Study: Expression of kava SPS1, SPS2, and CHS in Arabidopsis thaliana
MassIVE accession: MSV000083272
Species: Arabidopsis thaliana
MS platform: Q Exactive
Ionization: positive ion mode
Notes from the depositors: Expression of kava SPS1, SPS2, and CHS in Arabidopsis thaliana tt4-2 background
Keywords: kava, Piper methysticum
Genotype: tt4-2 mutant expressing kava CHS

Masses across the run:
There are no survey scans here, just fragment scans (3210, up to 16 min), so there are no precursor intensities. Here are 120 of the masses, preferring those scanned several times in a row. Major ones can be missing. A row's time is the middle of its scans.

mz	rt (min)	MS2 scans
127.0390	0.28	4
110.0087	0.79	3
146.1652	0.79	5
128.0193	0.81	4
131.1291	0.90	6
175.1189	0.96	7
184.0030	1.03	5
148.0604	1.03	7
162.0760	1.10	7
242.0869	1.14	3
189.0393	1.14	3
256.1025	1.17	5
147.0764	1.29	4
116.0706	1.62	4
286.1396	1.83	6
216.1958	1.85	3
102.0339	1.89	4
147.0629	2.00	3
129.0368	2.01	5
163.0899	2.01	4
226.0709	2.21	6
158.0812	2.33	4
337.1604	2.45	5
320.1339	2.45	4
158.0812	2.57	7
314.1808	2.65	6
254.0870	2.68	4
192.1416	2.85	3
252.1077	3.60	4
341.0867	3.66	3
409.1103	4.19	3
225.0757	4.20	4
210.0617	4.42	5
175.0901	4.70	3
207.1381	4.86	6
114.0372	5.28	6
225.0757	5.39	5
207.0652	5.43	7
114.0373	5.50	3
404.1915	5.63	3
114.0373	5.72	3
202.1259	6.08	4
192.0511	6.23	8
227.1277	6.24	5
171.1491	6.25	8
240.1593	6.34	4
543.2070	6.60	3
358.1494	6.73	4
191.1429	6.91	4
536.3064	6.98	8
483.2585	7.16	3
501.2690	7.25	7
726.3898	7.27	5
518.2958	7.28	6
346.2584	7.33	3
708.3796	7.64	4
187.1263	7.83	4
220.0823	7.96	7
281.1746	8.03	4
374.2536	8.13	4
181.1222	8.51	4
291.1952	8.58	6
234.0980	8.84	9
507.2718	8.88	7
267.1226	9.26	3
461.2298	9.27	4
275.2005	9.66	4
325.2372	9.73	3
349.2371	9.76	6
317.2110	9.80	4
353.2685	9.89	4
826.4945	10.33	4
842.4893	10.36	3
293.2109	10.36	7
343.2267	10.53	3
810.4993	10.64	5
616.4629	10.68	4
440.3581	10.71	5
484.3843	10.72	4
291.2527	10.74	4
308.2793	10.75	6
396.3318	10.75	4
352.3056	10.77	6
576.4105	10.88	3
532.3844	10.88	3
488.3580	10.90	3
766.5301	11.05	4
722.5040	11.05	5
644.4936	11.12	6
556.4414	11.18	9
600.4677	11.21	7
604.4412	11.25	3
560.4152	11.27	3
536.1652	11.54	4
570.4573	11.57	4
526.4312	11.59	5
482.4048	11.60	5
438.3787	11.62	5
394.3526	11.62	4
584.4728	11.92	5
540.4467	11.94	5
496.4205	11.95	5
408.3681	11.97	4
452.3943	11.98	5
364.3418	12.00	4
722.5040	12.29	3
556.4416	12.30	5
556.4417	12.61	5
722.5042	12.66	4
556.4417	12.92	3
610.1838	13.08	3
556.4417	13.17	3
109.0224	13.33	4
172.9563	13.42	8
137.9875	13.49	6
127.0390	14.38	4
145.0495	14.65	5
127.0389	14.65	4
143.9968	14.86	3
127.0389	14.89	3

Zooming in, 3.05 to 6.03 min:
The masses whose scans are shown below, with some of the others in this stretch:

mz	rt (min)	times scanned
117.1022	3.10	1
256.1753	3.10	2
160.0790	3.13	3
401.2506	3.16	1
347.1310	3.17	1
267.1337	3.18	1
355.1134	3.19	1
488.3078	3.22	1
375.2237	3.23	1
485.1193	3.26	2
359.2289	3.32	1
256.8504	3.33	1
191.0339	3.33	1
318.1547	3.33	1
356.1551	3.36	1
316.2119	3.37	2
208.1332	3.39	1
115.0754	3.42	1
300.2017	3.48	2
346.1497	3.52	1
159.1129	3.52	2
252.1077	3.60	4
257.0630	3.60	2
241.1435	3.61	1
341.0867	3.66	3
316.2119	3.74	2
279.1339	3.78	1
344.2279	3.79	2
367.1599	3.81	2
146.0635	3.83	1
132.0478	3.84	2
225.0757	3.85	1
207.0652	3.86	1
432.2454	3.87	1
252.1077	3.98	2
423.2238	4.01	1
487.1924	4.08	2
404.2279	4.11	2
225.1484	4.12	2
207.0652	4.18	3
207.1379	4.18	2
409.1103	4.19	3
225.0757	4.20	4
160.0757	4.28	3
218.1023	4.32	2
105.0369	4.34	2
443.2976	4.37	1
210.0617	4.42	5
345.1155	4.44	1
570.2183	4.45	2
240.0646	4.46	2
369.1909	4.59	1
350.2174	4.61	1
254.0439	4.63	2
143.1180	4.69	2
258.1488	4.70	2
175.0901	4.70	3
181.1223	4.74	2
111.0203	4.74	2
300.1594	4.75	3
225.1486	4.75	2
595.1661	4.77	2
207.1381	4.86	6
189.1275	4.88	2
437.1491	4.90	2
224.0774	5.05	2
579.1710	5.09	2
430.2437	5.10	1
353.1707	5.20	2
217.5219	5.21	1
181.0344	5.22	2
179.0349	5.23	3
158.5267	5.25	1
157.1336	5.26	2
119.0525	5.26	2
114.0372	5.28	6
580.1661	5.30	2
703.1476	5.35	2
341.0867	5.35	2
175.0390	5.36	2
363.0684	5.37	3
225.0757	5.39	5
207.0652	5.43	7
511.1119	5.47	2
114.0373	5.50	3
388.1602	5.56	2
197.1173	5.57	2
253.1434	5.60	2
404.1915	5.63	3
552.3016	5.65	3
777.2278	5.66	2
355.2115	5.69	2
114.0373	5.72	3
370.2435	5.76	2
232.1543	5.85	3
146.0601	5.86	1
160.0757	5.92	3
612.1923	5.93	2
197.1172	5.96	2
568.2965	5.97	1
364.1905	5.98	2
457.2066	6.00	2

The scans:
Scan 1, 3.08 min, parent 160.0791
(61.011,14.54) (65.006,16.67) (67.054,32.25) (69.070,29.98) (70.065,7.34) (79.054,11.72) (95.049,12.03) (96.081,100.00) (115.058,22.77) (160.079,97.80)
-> [M+H]+ of C7H13NOS; best candidate, uncertain: 6-methylsulfinylhexanenitrile, C[S+]([O-])CCCCCC#N. (p = 0.58).
Peak formulas, by exact mass: m/z 61.011 C2H5S+ (loss of C5H9NO); m/z 65.006 CH5OS+ (loss of C6H9N); m/z 67.054 C5H7+ (loss of C2H7NOS); m/z 69.070 C5H9+ (loss of C2H5NOS); m/z 70.065 C4H8N+ (loss of C3H6OS); m/z 79.054 C6H7+; m/z 95.049 C6H7O+; m/z 96.081 C6H10N+ (loss of CH4OS); m/z 115.058 C6H11S+ (loss of CH3NO); m/z 160.079 C7H14NOS+ (precursor)
Possible structures for C7H13NOS [M+H]+ (probability): 6-methylsulfinylhexanenitrile, C[S+]([O-])CCCCCC#N 58%; 6-(methylthio)hexanenitrile oxide, CSCCCCCC#[N+][O-] 9%; other 33%

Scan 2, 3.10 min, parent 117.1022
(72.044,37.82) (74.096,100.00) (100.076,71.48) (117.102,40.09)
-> [M+H]+ of C5H12N2O, probably 1,1-diethylurea, CCN(CC)C(N)=O. (p = 0.75). Class: Organic carbonic acids and derivatives.
Peak formulas, by exact mass: m/z 72.044 C3H6NO+ (loss of C2H7N); m/z 74.096 C4H12N+ (loss of HNCO); m/z 100.076 C5H10NO+ (loss of NH3); m/z 117.102 C5H13N2O+ (precursor)
Possible structures for C5H12N2O [M+H]+ (probability): 1,1-diethylurea, CCN(CC)C(N)=O 75%; other 25%

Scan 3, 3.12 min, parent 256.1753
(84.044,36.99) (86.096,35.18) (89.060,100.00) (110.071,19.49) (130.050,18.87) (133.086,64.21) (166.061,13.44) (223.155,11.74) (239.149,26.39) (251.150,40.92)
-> The ion is C10H26NO6+. (p = 0.99). Class: Organooxygen compounds.
Peak formulas, by exact mass: m/z 89.060 C4H9O2+; m/z 133.086 C6H13O3+; m/z 239.149 C10H23O6+ (loss of NH3)

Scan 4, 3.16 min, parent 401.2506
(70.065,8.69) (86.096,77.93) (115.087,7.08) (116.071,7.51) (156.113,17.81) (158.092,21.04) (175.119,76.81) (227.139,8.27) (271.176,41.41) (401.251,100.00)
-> Ion C17H33N6O5+, likely [M+H]+ of C17H32N6O5; structure open. (p = 0.99). Class: Polypeptides.
Peak formulas, by exact mass: m/z 70.065 C4H8N+; m/z 86.096 C5H12N+; m/z 115.087 C5H11N2O+; m/z 116.071 C5H10NO2+; m/z 156.113 C7H14N3O+; m/z 158.092 C6H12N3O2+; m/z 175.119 C6H15N4O2+; m/z 227.139 C11H19N2O3+; m/z 271.176 C12H23N4O3+; m/z 401.251 C17H33N6O5+ (precursor)

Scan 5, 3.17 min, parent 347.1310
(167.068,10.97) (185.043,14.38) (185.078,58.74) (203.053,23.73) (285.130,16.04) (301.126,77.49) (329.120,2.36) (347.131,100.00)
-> Ion C13H24NaO9+, likely [M+Na]+ of C13H24O9; structure open. (p = 0.98).
Peak formulas, by exact mass: m/z 167.068 C7H12NaO3+; m/z 185.043 C6H10NaO5+; m/z 185.078 C7H14NaO4+; m/z 203.053 C6H12NaO6+; m/z 285.130 C12H22NaO6+ (loss of CH2O3); m/z 301.126 C12H22NaO7+ (loss of CH2O2); m/z 347.131 C13H24NaO9+ (precursor)
Possible structures for C13H24O9 [M+Na]+ (probability): O=C(O)C(O)CCCCCOC1OC(CO)C(O)C(O)C1O (in silico) 11%; other 89%

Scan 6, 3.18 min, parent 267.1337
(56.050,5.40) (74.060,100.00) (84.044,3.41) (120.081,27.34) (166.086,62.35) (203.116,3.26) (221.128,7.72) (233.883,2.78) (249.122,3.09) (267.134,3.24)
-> C13H18N2O4, seen as [M+H]+. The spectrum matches H-Thr-Phe-OH, O=C(NC(Cc1ccccc1)C(=O)O)C(N)C(C)O (MSI level 2).
Peak formulas, by exact mass: m/z 56.050 C3H6N+; m/z 74.060 C3H8NO+; m/z 84.044 C4H6NO+; m/z 120.081 C8H10N+ phenylalanine immonium; m/z 166.086 C9H12NO2+ from *NC(Cc1ccccc1)C(=O)O; m/z 221.128 C12H17N2O2+ (loss of CH2O2); m/z 267.134 C13H19N2O4+ (precursor)

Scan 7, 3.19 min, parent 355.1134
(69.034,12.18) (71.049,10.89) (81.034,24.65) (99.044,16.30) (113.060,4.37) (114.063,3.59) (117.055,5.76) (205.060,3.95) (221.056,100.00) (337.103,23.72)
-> Ion C15H19N2O8+, likely [M+H]+ of C15H18N2O8; structure open. (p = 0.97).
Peak formulas, by exact mass: m/z 69.034 C4H5O+; m/z 71.049 C4H7O+; m/z 81.034 C5H5O+; m/z 99.044 C5H7O2+; m/z 113.060 C6H9O2+; m/z 117.055 C5H9O3+; m/z 221.056 C10H9N2O4+; m/z 337.103 C15H17N2O7+ (loss of H2O)

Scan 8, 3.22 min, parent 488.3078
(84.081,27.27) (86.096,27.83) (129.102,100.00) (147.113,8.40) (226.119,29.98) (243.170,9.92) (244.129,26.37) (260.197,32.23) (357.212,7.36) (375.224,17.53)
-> Ion C22H42N5O7+, likely [M+H]+ of C22H41N5O7; structure open. (p = 1.00).
Peak formulas, by exact mass: m/z 84.081 C5H10N+; m/z 86.096 C5H12N+; m/z 129.102 C6H13N2O+; m/z 147.113 C6H15N2O2+; m/z 226.119 C10H16N3O3+; m/z 243.170 C12H23N2O3+; m/z 244.129 C10H18N3O4+; m/z 260.197 C12H26N3O3+; m/z 375.224 C16H31N4O6+

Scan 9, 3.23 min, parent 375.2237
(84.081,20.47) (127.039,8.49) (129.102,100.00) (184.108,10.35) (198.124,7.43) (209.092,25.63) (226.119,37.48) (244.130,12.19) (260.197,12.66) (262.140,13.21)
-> The ion is C16H31N4O6+. (p = 0.99). Class: Polypeptides.
Peak formulas, by exact mass: m/z 84.081 C5H10N+; m/z 127.039 C6H7O3+; m/z 129.102 C6H13N2O+; m/z 184.108 C8H14N3O2+; m/z 198.124 C9H16N3O2+; m/z 226.119 C10H16N3O3+; m/z 244.130 C10H18N3O4+; m/z 260.197 C12H26N3O3+; m/z 262.140 C10H20N3O5+

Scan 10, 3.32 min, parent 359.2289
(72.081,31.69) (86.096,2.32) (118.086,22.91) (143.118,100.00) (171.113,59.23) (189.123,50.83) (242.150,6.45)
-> Ion C16H31N4O5+, likely [M+H]+ of C16H30N4O5; structure open. (p = 0.99).
Peak formulas, by exact mass: m/z 72.081 C4H10N+; m/z 118.086 C5H12NO2+; m/z 143.118 C7H15N2O+; m/z 171.113 C8H15N2O2+; m/z 189.123 C8H17N2O3+; m/z 242.150 C11H20N3O3+

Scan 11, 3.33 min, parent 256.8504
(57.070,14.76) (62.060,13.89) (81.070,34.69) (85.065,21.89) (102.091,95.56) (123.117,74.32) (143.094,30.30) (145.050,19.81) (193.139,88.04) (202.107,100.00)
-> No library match. No confident formula.

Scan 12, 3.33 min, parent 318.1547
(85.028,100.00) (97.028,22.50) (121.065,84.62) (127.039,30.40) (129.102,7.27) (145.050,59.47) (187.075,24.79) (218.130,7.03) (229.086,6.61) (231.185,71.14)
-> Ion C14H24NO7+, likely [M+NH4]+ of C14H20O7; structure open. (p = 0.99).
Peak formulas, by exact mass: m/z 85.028 C4H5O2+; m/z 97.028 C5H5O2+; m/z 121.065 C8H9O+; m/z 127.039 C6H7O3+; m/z 145.050 C6H9O4+; m/z 187.075 C12H11O2+; m/z 229.086 C14H13O3+

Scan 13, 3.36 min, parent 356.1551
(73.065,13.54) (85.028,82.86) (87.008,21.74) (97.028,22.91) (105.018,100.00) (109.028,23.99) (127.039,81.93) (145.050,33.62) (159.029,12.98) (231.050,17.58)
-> Ion C13H26NO10+, likely [M+NH4]+ of C13H22O10; structure open. (p = 0.97).
Peak formulas, by exact mass: m/z 73.065 C4H9O+; m/z 85.028 C4H5O2+; m/z 87.008 C3H3O3+; m/z 97.028 C5H5O2+; m/z 105.018 C3H5O4+; m/z 109.028 C6H5O2+; m/z 127.039 C6H7O3+; m/z 145.050 C6H9O4+; m/z 159.029 C6H7O5+

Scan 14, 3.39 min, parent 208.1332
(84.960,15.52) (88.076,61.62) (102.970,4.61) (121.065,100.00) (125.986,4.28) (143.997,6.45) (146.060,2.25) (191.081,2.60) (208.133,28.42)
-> The ion is C12H18NO2+. (p = 1.00).
Peak formulas, by exact mass: m/z 88.076 C4H10NO+; m/z 121.065 C8H9O+ (loss of C4H9NO); m/z 208.133 C12H18NO2+ (precursor)

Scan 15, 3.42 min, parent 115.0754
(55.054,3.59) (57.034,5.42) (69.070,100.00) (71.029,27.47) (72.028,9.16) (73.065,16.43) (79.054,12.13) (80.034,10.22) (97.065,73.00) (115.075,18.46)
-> The ion is C6H11O2+. (p = 0.99). Class: Lactones.
Peak formulas, by exact mass: m/z 57.034 C3H5O+ (loss of C3H6O); m/z 69.070 C5H9+ (loss of CH2O2); m/z 73.065 C4H9O+ (loss of C2H2O); m/z 79.054 C6H7+ (loss of 2 H2O); m/z 97.065 C6H9O+ (loss of H2O); m/z 115.075 C6H11O2+ (precursor)

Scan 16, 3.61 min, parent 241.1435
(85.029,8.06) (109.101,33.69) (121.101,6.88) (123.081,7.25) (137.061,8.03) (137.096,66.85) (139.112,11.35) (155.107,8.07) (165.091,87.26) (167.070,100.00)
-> Ion C13H21O4+, likely [M+H]+ of C13H20O4; structure open. (p = 0.90).
Peak formulas, by exact mass: m/z 85.029 C4H5O2+; m/z 109.101 C8H13+; m/z 121.101 C9H13+; m/z 123.081 C8H11O+; m/z 137.061 C8H9O2+; m/z 137.096 C9H13O+; m/z 139.112 C9H15O+; m/z 155.107 C9H15O2+ (loss of C4H6O2); m/z 165.091 C10H13O2+ (loss of C3H8O2); m/z 167.070 C9H11O3+ (loss of C4H10O)

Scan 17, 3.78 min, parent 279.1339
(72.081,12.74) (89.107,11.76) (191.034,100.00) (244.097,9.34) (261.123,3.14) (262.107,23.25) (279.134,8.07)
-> Ion C14H19N2O4+, likely [M+H]+ of C14H18N2O4; structure open. (p = 0.99). Class: Cinnamic acids and derivatives.
Peak formulas, by exact mass: m/z 72.081 C4H10N+; m/z 89.107 C4H13N2+; m/z 191.034 C10H7O4+ (loss of C4H12N2); m/z 244.097 C14H14NO3+ (loss of H2O + NH3); m/z 262.107 C14H16NO4+ (loss of NH3); m/z 279.134 C14H19N2O4+ (precursor)
Possible structures for C14H18N2O4 [M+H]+ (probability): NCCCCNC(=O)C=Cc1ccc(O)c(C(=O)O)c1 (in silico) 12%; other 88%

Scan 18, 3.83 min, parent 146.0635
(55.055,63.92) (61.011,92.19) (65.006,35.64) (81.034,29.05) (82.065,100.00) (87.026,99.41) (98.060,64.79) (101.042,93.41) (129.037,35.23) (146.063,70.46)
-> The ion is C6H12NOS+. (p = 1.00).
Peak formulas, by exact mass: m/z 55.055 C4H7+ (loss of C2H5NOS); m/z 61.011 C2H5S+ (loss of C4H7NO); m/z 65.006 CH5OS+ (loss of C5H7N); m/z 81.034 C5H5O+; m/z 82.065 C5H8N+ (loss of CH4OS); m/z 87.026 C4H7S+ (loss of C2H5NO); m/z 98.060 C5H8NO+ (loss of CH4S); m/z 101.042 C5H9S+ (loss of CH3NO); m/z 129.037 C6H9OS+ (loss of NH3); m/z 146.063 C6H12NOS+ (precursor)

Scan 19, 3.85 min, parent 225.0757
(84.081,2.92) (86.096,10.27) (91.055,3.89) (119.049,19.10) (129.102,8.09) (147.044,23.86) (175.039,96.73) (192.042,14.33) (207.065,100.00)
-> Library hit: Sinapic acid; C11H12O5; [M+H]+; COc1cc(C=CC(=O)O)cc(OC)c1O. (Phenylpropanoids and polyketides / Cinnamic acids and derivatives).
Peak formulas, by exact mass: m/z 91.055 C7H7+ benzyl/tropylium; m/z 119.049 C8H7O+; m/z 147.044 C9H7O2+ coumaroyl acylium; m/z 175.039 C10H7O3+; m/z 192.042 C10H8O4+•; m/z 207.065 C11H11O4+ (loss of H2O)

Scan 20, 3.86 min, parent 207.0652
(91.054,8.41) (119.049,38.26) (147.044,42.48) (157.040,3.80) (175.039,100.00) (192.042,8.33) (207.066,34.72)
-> Elutes with scan 19, and together they fit one molecule, C11H12O5, as [M+H]+ there and [M+H-H2O]+ here. That would make the ion C11H11O4+.
Peak formulas, by exact mass: m/z 91.054 C7H7+; m/z 119.049 C8H7O+ (loss of C3H4O3); m/z 147.044 C9H7O2+ (loss of C2H4O2); m/z 175.039 C10H7O3+ (loss of CH4O); m/z 207.066 C11H11O4+ (precursor)

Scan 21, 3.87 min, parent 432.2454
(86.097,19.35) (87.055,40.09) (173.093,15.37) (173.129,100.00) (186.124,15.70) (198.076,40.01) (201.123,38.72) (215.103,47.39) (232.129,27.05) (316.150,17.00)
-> Ion C18H34N5O7+, likely [M+H]+ of C18H33N5O7; structure open. (p = 0.99).
Peak formulas, by exact mass: m/z 86.097 C5H12N+; m/z 87.055 C3H7N2O+; m/z 173.093 C7H13N2O3+; m/z 173.129 C8H17N2O2+; m/z 186.124 C8H16N3O2+; m/z 198.076 C9H12NO4+; m/z 201.123 C9H17N2O3+; m/z 215.103 C9H15N2O4+; m/z 232.129 C9H18N3O4+; m/z 316.150 C13H22N3O6+
Possible structures for C18H33N5O7 [M+H]+ (probability): CC(C)CC(NC(=O)C(N)CO)C(=O)NC(CC(N)=O)C(=O)NC(C(=O)O)C(C)C (in silico) 9%; CCC(C)C(NC(=O)C(N)CO)C(=O)NC(CC(N)=O)C(=O)NC(C(=O)O)C(C)C (in silico) 3%; other 88%

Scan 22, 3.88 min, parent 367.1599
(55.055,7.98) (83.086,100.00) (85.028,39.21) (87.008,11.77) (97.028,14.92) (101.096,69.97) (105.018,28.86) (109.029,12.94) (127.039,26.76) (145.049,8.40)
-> Ion C15H27O10+, likely [M+H]+ of C15H26O10; structure open. (p = 0.99). Class: Fatty Acyls.
Peak formulas, by exact mass: m/z 55.055 C4H7+; m/z 83.086 C6H11+; m/z 85.028 C4H5O2+; m/z 87.008 C3H3O3+; m/z 97.028 C5H5O2+; m/z 101.096 C6H13O+; m/z 105.018 C3H5O4+; m/z 109.029 C6H5O2+; m/z 127.039 C6H7O3+; m/z 145.049 C6H9O4+

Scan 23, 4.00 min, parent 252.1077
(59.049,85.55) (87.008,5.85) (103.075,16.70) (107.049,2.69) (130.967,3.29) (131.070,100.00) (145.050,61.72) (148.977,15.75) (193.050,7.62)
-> Ion C9H18NO7+, likely [M+NH4]+ of C9H14O7; structure open. (p = 0.98). Class: Carboxylic acids and derivatives.
Peak formulas, by exact mass: m/z 59.049 C3H7O+; m/z 87.008 C3H3O3+; m/z 103.075 C5H11O2+; m/z 131.070 C6H11O3+; m/z 145.050 C6H9O4+

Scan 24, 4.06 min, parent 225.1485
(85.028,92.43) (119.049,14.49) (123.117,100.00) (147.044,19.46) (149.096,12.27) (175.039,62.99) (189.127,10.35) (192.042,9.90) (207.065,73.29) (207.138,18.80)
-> Ion C13H21O3+, likely [M+H]+ of C13H20O3; structure open. (p = 0.92).
Peak formulas, by exact mass: m/z 85.028 C4H5O2+; m/z 119.049 C8H7O+; m/z 123.117 C9H15+; m/z 149.096 C10H13O+ (loss of C3H8O2); m/z 189.127 C13H17O+ (loss of 2 H2O); m/z 207.138 C13H19O2+ (loss of H2O)

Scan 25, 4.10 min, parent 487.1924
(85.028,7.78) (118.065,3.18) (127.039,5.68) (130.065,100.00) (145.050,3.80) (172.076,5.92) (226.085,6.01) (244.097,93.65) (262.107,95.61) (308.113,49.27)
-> The ion is C21H31N2O11+. (p = 1.00).
Peak formulas, by exact mass: m/z 85.028 C4H5O2+; m/z 127.039 C6H7O3+; m/z 130.065 C9H8N+; m/z 172.076 C11H10NO+; m/z 244.097 C14H14NO3+; m/z 262.107 C14H16NO4+; m/z 308.113 C15H18NO6+

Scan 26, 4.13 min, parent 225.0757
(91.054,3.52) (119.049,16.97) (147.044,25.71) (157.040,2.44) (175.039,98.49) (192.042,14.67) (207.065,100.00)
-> [M+H]+, C11H12O5, COc1cc(C=CC(=O)O)cc(OC)c1O, Sinapic acid [level 2]. (Cinnamic acids and derivatives).
Peak formulas, by exact mass: m/z 91.054 C7H7+ benzyl/tropylium; m/z 119.049 C8H7O+; m/z 147.044 C9H7O2+ coumaroyl acylium; m/z 175.039 C10H7O3+; m/z 192.042 C10H8O4+•; m/z 207.065 C11H11O4+ (loss of H2O)

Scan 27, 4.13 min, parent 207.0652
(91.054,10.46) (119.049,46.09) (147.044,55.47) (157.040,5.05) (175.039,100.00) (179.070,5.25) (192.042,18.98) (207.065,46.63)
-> Appears at about the same time as scan 26, and the two masses fit one molecule, C11H12O5, as [M+H]+ there and [M+H-H2O]+ here. The ion is then C11H11O4+.
Peak formulas, by exact mass: m/z 91.054 C7H7+; m/z 119.049 C8H7O+ (loss of C3H4O3); m/z 147.044 C9H7O2+ (loss of C2H4O2); m/z 175.039 C10H7O3+ (loss of CH4O); m/z 179.070 C10H11O3+ (loss of CO); m/z 192.042 C10H8O4+•; m/z 207.065 C11H11O4+ (precursor)

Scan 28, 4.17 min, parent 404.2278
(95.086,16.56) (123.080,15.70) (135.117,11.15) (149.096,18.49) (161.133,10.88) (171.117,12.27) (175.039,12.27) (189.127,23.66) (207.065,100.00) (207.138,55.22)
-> Ion C19H34NO8+, likely [M+NH4]+ of C19H30O8; structure open. (p = 0.94).
Peak formulas, by exact mass: m/z 95.086 C7H11+; m/z 123.080 C8H11O+; m/z 135.117 C10H15+; m/z 149.096 C10H13O+; m/z 161.133 C12H17+; m/z 171.117 C13H15+; m/z 175.039 C10H7O3+; m/z 189.127 C13H17O+; m/z 207.065 C11H11O4+; m/z 207.138 C13H19O2+

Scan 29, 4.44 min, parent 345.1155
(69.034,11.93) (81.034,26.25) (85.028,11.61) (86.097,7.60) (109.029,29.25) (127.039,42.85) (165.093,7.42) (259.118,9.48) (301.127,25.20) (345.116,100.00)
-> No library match. No confident formula. Mass differences fit CO2 to 301.127. By mass alone: 127.039 C6H7O3+, 109.029 C6H5O2+, 86.097 C5H12N+, 85.028 C4H5O2+, 81.034 C5H5O+, 69.034 C4H5O+. Often a marker: 86.097 (leucine or isoleucine immonium); isomers are possible.

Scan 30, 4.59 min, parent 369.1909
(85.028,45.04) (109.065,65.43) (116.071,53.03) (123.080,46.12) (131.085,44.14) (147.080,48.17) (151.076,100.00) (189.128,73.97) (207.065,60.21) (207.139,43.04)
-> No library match. No confident formula. Mass differences fit C6H10O5 to 207.139, C6H12O6 to 189.128. By mass alone: 151.076 C9H11O2+, 147.080 C10H11O+, 131.085 C10H11+, 123.080 C8H11O+, 116.071 C5H10NO2+, 109.065 C7H9O+, 85.028 C4H5O2+.

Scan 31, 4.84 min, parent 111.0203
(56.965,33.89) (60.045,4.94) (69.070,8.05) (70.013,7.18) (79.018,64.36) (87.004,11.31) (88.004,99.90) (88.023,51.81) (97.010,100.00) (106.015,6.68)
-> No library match. No confident formula.

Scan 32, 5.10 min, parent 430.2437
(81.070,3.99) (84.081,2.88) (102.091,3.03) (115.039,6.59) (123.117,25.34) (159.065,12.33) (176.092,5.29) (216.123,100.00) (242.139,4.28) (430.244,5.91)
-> [M+H]+ of C21H35NO8, probably COC(=O)CCC(=O)OCCN1C(C)(C)CC(OC(=O)CCC(=O)OC)CC1(C)C. (p = 0.77). Class: Carboxylic acids and derivatives.
Peak formulas, by exact mass: m/z 115.039 C5H7O3+ from *C(=O)CCC(=O)OC; m/z 123.117 C9H15+; m/z 159.065 C7H11O4+ from *CCOC(=O)CCC(=O)OC; m/z 176.092 C7H14NO4+; m/z 216.123 C10H18NO4+; m/z 242.139 C12H20NO4+; m/z 430.244 C21H36NO8+ (precursor)
Possible structures for C21H35NO8 [M+H]+ (probability): COC(=O)CCC(=O)OCCN1C(C)(C)CC(OC(=O)CCC(=O)OC)CC1(C)C 77%; other 23%

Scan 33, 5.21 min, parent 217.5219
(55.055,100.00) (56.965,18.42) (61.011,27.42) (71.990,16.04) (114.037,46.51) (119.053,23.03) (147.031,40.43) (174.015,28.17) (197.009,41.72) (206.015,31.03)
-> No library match. No confident formula.

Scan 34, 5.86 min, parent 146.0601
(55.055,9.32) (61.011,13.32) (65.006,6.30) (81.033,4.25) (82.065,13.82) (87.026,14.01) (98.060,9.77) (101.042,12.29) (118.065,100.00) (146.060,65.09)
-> The ion is C9H8NO+. (p = 1.00).
Peak formulas, by exact mass: m/z 81.033 C5H5O+ (loss of C4H3N); m/z 118.065 C8H8N+ (loss of CO); m/z 146.060 C9H8NO+ (precursor)

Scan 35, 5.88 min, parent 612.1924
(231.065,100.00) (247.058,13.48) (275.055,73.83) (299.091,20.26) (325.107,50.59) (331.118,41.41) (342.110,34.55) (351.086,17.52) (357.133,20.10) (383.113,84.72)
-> Ion C27H34NO15+, likely [M+NH4]+ of C27H30O15; structure open. (p = 0.92).
Peak formulas, by exact mass: m/z 231.065 C13H11O4+; m/z 275.055 C14H11O6+; m/z 299.091 C17H15O5+; m/z 325.107 C19H17O5+; m/z 331.118 C18H19O6+; m/z 342.110 C19H18O6+•; m/z 357.133 C20H21O6+; m/z 383.113 C21H19O7+

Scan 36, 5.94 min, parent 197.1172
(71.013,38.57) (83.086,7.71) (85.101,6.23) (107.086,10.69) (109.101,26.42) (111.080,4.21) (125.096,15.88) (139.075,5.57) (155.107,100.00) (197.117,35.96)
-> The ion is C11H17O3+. (p = 1.00).
Peak formulas, by exact mass: m/z 71.013 C3H3O2+; m/z 83.086 C6H11+; m/z 85.101 C6H13+; m/z 107.086 C8H11+ (loss of C3H6O3); m/z 109.101 C8H13+ (loss of C3H4O3); m/z 111.080 C7H11O+ (loss of C4H6O2); m/z 125.096 C8H13O+ (loss of C3H4O2); m/z 139.075 C8H11O2+ (loss of C3H6O); m/z 155.107 C9H15O2+ (loss of C2H2O); m/z 197.117 C11H17O3+ (precursor)

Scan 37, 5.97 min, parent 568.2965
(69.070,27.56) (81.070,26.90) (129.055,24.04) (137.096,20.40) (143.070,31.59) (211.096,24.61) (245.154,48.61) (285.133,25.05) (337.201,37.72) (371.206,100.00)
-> Ion C25H46NO13+, likely [M+NH4]+ of C25H42O13; structure open. (p = 0.98).
Peak formulas, by exact mass: m/z 69.070 C5H9+; m/z 81.070 C6H9+; m/z 129.055 C6H9O3+; m/z 137.096 C9H13O+; m/z 143.070 C7H11O3+; m/z 211.096 C11H15O4+; m/z 245.154 C16H21O2+; m/z 285.133 C14H21O6+; m/z 371.206 C19H31O7+

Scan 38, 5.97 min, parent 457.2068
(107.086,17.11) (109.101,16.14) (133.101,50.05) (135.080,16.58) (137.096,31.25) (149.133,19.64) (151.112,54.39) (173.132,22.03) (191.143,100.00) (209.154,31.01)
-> The ion is C22H33O10+. (p = 1.00). Class: Fatty Acyls.
Peak formulas, by exact mass: m/z 107.086 C8H11+; m/z 109.101 C8H13+; m/z 133.101 C10H13+; m/z 135.080 C9H11O+; m/z 137.096 C9H13O+; m/z 149.133 C11H17+; m/z 151.112 C10H15O+; m/z 173.132 C13H17+; m/z 191.143 C13H19O+; m/z 209.154 C13H21O2+

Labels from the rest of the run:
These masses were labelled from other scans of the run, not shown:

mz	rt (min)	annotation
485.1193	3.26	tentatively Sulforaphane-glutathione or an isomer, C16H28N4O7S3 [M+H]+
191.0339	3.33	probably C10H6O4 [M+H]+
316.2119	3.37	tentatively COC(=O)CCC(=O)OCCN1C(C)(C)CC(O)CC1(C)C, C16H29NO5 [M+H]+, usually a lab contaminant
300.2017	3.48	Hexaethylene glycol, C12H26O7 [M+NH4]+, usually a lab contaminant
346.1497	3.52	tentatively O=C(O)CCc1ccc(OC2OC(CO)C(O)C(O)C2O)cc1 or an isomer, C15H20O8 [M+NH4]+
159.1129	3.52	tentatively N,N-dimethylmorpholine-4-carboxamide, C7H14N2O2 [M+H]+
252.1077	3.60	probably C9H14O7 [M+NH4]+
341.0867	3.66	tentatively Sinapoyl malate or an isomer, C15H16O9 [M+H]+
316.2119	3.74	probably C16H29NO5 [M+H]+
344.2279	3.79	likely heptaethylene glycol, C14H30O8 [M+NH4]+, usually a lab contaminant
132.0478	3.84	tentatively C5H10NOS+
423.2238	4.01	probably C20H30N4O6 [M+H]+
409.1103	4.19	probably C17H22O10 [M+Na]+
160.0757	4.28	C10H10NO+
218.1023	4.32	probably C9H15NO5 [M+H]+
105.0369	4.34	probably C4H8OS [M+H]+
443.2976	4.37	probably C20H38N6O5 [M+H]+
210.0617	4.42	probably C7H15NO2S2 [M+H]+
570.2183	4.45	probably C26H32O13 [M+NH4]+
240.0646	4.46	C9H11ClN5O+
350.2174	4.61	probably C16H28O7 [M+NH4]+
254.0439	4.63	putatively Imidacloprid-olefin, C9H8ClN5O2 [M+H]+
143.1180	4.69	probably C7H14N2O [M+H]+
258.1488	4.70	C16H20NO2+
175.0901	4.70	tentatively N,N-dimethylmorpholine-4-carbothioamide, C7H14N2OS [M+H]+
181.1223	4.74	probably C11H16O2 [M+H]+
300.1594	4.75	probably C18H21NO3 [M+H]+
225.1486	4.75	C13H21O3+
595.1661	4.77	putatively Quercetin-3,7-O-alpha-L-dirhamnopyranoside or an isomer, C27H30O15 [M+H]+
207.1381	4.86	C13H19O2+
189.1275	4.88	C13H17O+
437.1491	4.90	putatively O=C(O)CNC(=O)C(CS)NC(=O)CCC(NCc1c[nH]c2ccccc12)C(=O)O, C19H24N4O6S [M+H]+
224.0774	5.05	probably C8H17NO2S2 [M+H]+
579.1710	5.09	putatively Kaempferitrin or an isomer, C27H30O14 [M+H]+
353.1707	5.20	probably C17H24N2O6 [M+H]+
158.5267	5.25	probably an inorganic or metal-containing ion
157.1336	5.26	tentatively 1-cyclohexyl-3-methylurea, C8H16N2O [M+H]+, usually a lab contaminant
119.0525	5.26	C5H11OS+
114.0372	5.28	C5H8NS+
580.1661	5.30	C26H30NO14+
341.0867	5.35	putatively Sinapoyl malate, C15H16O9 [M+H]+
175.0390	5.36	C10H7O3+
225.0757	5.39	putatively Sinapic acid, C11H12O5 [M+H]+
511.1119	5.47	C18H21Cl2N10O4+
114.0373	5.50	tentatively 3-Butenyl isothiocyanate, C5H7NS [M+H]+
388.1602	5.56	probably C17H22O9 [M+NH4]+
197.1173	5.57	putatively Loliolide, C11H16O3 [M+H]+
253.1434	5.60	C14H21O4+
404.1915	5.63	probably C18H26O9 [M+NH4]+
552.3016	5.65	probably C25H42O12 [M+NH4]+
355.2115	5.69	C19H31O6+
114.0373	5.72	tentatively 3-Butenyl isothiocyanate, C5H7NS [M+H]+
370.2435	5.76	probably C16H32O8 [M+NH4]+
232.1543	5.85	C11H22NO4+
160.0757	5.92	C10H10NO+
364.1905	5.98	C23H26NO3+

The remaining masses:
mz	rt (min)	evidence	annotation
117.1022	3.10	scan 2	likely 1,1-diethylurea, C5H12N2O [M+H]+, usually a lab contaminant
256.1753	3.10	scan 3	C10H26NO6+, in a PEG-type series, so probably a contaminant
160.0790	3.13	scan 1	tentatively 6-methylsulfinylhexanenitrile, C7H13NOS [M+H]+
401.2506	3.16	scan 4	probably C17H32N6O5 [M+H]+
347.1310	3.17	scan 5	probably C13H24O9 [M+Na]+
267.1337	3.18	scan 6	putatively H-Thr-Phe-OH, C13H18N2O4 [M+H]+
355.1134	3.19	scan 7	probably C15H18N2O8 [M+H]+
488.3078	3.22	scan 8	probably C22H41N5O7 [M+H]+
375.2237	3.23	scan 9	C16H31N4O6+
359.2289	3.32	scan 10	probably C16H30N4O5 [M+H]+
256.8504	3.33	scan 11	unknown
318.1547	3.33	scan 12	probably C14H20O7 [M+NH4]+
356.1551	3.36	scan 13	probably C13H22O10 [M+NH4]+
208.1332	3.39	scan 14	C12H18NO2+
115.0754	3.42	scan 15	C6H11O2+
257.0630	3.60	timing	probably [M+Na]+ of the molecule that gives 252.1077 (C9H14O7)
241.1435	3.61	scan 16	probably C13H20O4 [M+H]+
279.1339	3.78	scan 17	probably C14H18N2O4 [M+H]+
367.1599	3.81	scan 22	probably C15H26O10 [M+H]+
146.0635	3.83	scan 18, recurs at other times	C6H12NOS+ (perhaps background, or a peak's tail)
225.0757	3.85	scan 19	putatively Sinapic acid, C11H12O5 [M+H]+
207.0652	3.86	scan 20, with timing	probably [M+H-H2O]+ of the molecule that gives 225.0757 (putatively Sinapic acid)
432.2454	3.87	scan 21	probably C18H33N5O7 [M+H]+
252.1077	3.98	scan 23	probably C9H14O7 [M+NH4]+
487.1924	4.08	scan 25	C21H31N2O11+
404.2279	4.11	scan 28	probably C19H30O8 [M+NH4]+
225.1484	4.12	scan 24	probably C13H20O3 [M+H]+
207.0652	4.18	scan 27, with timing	probably [M+H-H2O]+ of the molecule that gives 225.0757 (putatively Sinapic acid)
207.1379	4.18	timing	probably [M+H-H2O]+ of the molecule that gives 225.1484 (C13H20O3)
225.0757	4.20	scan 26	putatively Sinapic acid, C11H12O5 [M+H]+
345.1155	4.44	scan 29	unknown
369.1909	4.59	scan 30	unknown
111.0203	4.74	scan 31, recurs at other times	unknown (perhaps background, or a peak's tail)
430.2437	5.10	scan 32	likely COC(=O)CCC(=O)OCCN1C(C)(C)CC(OC(=O)CCC(=O)OC)CC1(C)C, C21H35NO8 [M+H]+, usually a lab contaminant
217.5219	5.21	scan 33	unknown
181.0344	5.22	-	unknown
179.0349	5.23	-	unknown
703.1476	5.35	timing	probably [2M+Na]+ of the molecule that gives 341.0867 (putatively Sinapoyl malate)
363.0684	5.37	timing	probably [M+Na]+ of the molecule that gives 341.0867 (putatively Sinapoyl malate)
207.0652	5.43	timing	probably [M+H-H2O]+ of the molecule that gives 225.0757 (putatively Sinapic acid)
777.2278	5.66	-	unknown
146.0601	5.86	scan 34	C9H8NO+
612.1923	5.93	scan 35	probably C27H30O15 [M+NH4]+
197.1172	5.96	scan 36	C11H17O3+
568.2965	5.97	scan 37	probably C25H42O13 [M+NH4]+
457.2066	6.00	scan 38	C22H33O10+

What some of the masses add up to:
- At 3.60 min, 2 masses probably come from one molecule, C9H14O7: 252.1077 [M+NH4]+ and 257.0630 [M+Na]+.
- At 3.85 min, 2 masses probably come from one molecule, putatively Sinapic acid (C11H12O5): 225.0757 [M+H]+ and 207.0652 [M+H-H2O]+.
- At 4.12 min, 2 masses probably come from one molecule, C13H20O3: 225.1484 [M+H]+ and 207.1379 [M+H-H2O]+.
- At 4.20 min, 2 masses probably come from one molecule, putatively Sinapic acid (C11H12O5): 225.0757 [M+H]+ and 207.0652 [M+H-H2O]+.
- At 5.35 min, 3 masses probably come from one molecule, putatively Sinapoyl malate (C15H16O9): 341.0867 [M+H]+, 363.0684 [M+Na]+ and 703.1476 [2M+Na]+.
- At 5.39 min, 2 masses probably come from one molecule, putatively Sinapic acid (C11H12O5): 225.0757 [M+H]+ and 207.0652 [M+H-H2O]+.